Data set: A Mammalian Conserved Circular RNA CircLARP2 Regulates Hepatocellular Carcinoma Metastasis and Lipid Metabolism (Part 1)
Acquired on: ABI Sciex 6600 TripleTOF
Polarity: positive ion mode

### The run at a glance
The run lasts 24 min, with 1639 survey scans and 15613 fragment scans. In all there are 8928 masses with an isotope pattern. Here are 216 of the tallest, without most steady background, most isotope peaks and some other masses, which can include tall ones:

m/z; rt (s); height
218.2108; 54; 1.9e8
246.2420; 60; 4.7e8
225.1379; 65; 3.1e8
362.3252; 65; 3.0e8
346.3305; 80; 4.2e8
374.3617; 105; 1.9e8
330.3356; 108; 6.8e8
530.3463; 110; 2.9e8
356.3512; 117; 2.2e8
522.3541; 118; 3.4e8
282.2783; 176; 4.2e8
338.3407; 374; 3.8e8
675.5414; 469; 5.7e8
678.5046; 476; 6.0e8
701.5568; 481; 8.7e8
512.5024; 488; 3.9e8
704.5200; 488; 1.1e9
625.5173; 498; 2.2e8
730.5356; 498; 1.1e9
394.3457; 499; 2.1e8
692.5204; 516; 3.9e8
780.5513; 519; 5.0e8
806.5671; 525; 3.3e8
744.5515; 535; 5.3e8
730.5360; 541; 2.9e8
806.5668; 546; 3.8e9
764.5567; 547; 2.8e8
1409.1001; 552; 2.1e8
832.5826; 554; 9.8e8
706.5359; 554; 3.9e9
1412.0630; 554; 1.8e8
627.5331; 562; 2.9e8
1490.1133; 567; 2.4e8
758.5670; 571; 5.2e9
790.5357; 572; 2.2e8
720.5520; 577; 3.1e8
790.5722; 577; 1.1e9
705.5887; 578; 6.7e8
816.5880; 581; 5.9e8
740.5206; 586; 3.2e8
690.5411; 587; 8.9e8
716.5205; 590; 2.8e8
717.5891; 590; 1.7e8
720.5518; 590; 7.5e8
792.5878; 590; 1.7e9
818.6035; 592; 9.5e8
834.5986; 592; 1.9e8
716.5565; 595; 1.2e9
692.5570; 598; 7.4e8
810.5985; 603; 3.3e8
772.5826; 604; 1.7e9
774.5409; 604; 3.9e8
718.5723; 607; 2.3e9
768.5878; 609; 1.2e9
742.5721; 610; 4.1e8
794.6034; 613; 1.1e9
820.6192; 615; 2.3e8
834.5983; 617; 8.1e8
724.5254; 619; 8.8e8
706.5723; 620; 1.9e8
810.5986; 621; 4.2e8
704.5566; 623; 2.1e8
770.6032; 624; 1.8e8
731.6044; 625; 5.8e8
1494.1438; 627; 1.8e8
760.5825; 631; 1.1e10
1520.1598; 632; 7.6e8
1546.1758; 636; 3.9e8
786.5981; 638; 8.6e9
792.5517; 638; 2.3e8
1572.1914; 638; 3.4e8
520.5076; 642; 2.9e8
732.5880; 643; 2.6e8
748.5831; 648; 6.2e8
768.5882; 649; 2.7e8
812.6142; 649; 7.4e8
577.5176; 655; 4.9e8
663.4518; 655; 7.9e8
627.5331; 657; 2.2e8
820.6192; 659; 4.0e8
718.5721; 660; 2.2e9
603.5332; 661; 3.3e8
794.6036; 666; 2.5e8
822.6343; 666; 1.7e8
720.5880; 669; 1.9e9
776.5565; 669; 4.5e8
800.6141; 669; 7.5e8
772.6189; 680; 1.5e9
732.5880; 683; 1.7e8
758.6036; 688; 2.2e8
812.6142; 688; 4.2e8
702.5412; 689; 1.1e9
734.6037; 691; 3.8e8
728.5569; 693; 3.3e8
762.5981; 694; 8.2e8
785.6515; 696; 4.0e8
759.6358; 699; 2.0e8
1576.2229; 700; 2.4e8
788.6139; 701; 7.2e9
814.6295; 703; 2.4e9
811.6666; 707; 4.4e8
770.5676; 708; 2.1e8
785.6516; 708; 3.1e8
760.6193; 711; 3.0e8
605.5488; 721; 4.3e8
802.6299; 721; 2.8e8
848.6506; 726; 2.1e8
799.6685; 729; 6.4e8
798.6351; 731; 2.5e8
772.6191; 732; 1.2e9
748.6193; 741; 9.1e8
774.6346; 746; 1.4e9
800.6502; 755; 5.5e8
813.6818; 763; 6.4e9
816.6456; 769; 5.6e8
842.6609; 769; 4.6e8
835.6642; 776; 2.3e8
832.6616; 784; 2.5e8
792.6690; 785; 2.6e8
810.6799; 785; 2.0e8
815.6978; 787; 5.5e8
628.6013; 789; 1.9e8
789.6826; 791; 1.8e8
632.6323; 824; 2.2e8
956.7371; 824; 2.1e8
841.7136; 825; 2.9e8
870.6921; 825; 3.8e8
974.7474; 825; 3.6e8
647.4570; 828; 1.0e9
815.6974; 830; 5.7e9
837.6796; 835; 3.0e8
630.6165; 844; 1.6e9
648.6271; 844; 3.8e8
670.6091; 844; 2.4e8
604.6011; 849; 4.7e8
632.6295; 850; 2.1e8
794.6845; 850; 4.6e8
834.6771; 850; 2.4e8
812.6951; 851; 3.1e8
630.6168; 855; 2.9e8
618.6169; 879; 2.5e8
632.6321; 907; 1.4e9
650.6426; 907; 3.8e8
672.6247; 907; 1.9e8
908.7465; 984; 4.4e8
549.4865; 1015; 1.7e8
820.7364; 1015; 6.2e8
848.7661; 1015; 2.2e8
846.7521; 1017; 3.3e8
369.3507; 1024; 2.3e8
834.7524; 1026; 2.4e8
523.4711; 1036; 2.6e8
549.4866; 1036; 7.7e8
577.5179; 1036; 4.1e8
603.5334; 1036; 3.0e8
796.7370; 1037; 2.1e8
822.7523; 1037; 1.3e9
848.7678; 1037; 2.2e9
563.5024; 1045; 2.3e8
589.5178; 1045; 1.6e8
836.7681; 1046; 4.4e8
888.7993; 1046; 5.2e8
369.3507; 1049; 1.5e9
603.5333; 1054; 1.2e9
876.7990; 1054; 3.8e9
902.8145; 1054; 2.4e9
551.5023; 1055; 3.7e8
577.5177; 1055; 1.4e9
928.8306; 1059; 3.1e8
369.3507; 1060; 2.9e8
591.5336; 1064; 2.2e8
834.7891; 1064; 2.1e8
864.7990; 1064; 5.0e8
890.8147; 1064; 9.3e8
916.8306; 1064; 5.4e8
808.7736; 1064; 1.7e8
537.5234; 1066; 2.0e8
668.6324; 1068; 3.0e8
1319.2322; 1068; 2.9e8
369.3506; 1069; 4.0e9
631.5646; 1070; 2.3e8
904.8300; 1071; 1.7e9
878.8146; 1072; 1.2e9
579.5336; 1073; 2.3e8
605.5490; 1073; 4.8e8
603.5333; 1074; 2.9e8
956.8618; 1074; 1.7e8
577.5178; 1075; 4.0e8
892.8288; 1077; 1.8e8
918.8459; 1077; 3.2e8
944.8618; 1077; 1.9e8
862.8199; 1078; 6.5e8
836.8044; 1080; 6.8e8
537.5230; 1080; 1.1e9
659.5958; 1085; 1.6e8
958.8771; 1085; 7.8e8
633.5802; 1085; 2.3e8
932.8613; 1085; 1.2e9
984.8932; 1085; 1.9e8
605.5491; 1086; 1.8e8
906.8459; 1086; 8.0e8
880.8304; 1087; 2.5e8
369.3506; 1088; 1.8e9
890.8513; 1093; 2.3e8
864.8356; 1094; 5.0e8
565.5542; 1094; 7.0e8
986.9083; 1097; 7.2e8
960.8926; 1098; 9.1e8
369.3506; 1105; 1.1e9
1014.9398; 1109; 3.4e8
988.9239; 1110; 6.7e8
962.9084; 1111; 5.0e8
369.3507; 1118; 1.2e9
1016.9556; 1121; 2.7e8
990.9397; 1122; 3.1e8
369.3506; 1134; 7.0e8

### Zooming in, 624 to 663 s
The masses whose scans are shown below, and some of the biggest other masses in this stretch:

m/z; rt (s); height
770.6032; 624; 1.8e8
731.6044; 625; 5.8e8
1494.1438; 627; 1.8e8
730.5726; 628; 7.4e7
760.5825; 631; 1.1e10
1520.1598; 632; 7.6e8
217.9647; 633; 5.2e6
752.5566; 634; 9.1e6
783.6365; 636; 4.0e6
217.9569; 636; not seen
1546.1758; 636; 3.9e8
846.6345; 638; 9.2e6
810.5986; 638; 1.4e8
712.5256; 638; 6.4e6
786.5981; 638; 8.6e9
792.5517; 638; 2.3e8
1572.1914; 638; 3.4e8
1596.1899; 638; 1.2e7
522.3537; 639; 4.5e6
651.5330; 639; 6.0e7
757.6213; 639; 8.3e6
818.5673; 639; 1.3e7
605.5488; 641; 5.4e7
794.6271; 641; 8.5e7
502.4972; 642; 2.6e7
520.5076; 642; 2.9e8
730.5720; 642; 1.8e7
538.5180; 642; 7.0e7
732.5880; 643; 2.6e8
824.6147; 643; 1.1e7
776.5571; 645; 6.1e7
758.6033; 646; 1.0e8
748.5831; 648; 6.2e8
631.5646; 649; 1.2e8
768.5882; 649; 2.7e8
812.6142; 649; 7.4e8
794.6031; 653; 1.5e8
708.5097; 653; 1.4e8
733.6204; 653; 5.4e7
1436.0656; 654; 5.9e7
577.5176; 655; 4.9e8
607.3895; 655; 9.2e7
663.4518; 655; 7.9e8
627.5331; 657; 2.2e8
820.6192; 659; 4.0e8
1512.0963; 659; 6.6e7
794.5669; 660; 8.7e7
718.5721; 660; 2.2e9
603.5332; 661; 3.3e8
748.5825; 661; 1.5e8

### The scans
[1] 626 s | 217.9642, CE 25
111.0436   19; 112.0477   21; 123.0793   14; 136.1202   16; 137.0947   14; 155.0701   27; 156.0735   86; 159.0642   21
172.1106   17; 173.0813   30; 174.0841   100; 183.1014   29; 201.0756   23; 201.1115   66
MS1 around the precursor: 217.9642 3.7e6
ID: No annotation.

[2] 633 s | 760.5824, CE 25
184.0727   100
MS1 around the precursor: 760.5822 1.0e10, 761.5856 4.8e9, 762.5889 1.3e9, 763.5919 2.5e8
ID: Likely formula C42H82NO8P ([M+H]+, ion C42H83NO8P+). Confidence 0.94. Class: Glycerophospholipids.

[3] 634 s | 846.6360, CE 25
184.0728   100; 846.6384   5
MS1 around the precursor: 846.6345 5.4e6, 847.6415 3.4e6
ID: Likely formula C50H88NO7P ([M+H]+, ion C50H89NO7P+). Confidence 0.99. Class: Glycerophospholipids.

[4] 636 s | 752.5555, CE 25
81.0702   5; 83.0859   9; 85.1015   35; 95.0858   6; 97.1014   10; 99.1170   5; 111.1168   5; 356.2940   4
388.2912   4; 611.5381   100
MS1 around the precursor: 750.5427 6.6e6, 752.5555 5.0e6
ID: Fragment formulas: 611.5381 C41H71O3+, 97.1014 C7H13+, 85.1015 C6H13+. The ion is C43H79NO7P+. Confidence 0.99. Class: Glycerophospholipids.

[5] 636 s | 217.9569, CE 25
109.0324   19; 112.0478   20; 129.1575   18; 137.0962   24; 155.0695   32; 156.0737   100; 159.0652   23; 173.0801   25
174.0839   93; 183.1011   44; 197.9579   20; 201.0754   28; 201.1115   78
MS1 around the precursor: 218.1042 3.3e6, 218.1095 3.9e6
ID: Unknown.

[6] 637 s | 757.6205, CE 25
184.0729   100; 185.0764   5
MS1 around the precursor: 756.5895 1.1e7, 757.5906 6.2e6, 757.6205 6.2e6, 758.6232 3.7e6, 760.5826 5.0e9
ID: Likely formula C43H85N2O6P ([M+H]+, ion C43H86N2O6P+). Confidence 0.99. Class: Sphingolipids.

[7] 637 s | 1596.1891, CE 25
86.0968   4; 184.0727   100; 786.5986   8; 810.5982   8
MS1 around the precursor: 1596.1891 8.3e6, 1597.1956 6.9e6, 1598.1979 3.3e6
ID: Best ion formula, uncertain: C90H169N2O16P2+.

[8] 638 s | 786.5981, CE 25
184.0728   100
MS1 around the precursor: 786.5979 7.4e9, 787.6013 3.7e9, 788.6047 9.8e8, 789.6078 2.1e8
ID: The ion is C44H85NO8P+. Confidence 1.00. Class: Glycerophospholipids.

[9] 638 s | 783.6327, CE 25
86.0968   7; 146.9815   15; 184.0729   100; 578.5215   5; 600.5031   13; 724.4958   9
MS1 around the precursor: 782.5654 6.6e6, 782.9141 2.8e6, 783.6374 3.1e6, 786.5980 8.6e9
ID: Assigned ions: 184.0729 C5H15NO4P+, 86.0968 C5H12N+. Likely formula C45H87N2O6P ([M+H]+, ion C45H88N2O6P+). Confidence 0.97. Class: Sphingolipids.

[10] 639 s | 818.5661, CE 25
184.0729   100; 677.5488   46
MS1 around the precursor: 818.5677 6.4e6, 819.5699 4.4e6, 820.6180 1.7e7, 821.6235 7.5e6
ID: The ion is C47H81NO8P+. Confidence 0.96. Class: Glycerophospholipids.

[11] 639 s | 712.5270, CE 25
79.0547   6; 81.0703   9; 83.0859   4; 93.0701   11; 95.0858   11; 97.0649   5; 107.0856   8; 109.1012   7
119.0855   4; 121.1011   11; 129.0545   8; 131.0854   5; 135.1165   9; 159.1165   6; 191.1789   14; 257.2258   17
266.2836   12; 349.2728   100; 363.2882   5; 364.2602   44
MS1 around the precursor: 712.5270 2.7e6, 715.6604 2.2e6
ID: Assigned ions: 364.2602 C18H39NO4P+, 349.2728 C22H37O3+, 266.2836 C18H36N+, 257.2258 C19H29+, 191.1789 C14H23+, 93.0701 C7H9+. The ion is C40H75NO7P+. Confidence 0.99. Class: Glycerophospholipids.

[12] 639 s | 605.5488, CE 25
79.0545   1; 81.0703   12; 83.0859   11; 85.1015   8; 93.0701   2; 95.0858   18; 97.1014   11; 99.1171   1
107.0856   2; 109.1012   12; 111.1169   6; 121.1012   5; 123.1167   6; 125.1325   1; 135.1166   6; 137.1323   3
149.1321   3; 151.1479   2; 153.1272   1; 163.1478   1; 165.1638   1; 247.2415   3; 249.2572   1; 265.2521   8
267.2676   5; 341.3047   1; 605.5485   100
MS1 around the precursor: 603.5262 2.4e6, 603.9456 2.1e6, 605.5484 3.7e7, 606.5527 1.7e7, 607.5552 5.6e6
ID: Assigned ions: 95.0858 C7H11+, 81.0703 C6H9+. The ion is C39H73O4+. Confidence 1.00. Class: Glycerolipids.

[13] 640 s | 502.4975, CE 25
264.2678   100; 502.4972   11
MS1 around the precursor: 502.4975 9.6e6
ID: Lipid Cer 34:1;O2 (C34H67NO3, [M+H-2H2O]+); chains and positions are not fixed. Confidence 0.95.

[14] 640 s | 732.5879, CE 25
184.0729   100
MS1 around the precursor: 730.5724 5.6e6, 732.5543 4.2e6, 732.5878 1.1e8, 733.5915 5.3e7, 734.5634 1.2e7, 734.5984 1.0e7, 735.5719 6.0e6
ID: Likely formula C41H82NO7P ([M+H]+, ion C41H83NO7P+). Confidence 0.99. Class: Glycerophospholipids.

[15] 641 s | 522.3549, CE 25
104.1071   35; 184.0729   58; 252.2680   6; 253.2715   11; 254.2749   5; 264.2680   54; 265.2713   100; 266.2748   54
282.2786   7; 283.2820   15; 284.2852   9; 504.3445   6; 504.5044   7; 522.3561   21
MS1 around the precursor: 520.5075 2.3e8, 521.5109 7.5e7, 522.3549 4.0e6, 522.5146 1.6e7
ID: Fragments: 504.3445 C26H51NO6P+, 282.2786 C18H36NO+, 264.2680 C18H34N+, 252.2680 C17H34N+, 184.0729 C5H15NO4P+, 104.1071 C5H14NO+. The ion is C26H53NO7P+. The spectrum may be mixed.

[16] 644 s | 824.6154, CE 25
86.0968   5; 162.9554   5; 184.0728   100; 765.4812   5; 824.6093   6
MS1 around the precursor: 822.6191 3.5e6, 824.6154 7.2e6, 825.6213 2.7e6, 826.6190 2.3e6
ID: Fragments: 184.0728 C5H15NO4P+, 86.0968 C5H12N+. The ion is C47H87NO8P+. Confidence 0.99. Class: Glycerophospholipids.

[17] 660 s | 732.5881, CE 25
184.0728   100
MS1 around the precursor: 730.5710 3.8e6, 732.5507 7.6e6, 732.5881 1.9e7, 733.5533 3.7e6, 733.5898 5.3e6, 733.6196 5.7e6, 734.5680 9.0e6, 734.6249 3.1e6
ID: Likely formula C41H82NO7P ([M+H]+, ion C41H83NO7P+). Confidence 0.99. Class: Glycerophospholipids.

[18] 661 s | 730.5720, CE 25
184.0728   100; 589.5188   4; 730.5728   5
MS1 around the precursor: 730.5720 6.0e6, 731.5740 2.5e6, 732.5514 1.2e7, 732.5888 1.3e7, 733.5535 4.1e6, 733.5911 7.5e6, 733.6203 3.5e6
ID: Assigned ions: 589.5188 C38H69O4+, 184.0728 C5H15NO4P+. The ion is C41H81NO7P+. Confidence 0.99. Class: Glycerophospholipids.

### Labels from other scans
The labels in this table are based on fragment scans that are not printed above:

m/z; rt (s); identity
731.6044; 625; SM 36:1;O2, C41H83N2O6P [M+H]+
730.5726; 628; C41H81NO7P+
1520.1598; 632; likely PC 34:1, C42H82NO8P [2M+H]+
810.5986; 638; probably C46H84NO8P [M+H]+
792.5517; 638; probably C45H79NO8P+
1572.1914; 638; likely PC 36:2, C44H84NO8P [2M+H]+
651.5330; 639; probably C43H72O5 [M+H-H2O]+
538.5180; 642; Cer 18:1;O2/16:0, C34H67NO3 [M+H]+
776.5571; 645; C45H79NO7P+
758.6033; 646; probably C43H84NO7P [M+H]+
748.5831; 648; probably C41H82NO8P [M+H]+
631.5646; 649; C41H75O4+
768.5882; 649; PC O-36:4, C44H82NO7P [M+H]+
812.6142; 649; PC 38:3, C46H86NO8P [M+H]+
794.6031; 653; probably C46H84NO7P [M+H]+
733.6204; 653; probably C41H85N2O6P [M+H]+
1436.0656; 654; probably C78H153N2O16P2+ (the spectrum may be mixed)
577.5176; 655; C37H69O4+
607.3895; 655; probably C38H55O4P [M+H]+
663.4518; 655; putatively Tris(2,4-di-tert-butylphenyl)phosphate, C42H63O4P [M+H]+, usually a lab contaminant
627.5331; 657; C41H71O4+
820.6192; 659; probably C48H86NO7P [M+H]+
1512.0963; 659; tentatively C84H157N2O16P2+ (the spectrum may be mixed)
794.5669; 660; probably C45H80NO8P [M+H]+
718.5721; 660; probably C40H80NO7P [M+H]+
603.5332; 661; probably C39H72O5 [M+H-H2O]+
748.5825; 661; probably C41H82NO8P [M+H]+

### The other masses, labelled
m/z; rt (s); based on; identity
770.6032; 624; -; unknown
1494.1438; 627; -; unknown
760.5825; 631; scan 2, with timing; probably [M+H]+ of the molecule that gives 1520.1598 (likely PC 34:1)
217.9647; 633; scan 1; unknown
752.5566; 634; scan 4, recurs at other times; C43H79NO7P+ (perhaps background, or a peak's tail)
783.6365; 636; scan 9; probably C45H87N2O6P [M+H]+
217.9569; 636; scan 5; unknown
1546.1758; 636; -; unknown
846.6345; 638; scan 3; probably C50H88NO7P [M+H]+
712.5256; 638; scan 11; C40H75NO7P+
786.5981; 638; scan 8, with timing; probably [M+H]+ of the molecule that gives 1572.1914 (likely PC 36:2)
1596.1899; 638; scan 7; tentatively C90H169N2O16P2+
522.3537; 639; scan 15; probably C26H53NO7P+ (the spectrum may be mixed)
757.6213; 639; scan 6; probably C43H85N2O6P [M+H]+
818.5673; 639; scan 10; C47H81NO8P+
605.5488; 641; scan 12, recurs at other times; C39H73O4+ (perhaps background, or a peak's tail)
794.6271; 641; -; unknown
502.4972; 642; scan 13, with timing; probably [M+H-2H2O]+ of the molecule that gives 538.5180 (Cer 18:1;O2/16:0)
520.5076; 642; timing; probably [M+H-H2O]+ of the molecule that gives 538.5180 (Cer 18:1;O2/16:0)
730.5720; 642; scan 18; C41H81NO7P+
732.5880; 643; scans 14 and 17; probably C41H82NO7P [M+H]+
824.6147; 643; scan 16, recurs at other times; C47H87NO8P+ (perhaps background, or a peak's tail)
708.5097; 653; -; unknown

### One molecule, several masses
- At 632 s, 2 masses probably come from one molecule, likely PC 34:1 (C42H82NO8P): 1520.1598 [2M+H]+ and 760.5825 [M+H]+.
- At 638 s, 2 masses probably come from one molecule, likely PC 36:2 (C44H84NO8P): 1572.1914 [2M+H]+ and 786.5981 [M+H]+.
- At 642 s, 3 masses probably come from one molecule, Cer 18:1;O2/16:0 (C34H67NO3): 538.5180 [M+H]+, 520.5076 [M+H-H2O]+ and 502.4972 [M+H-2H2O]+.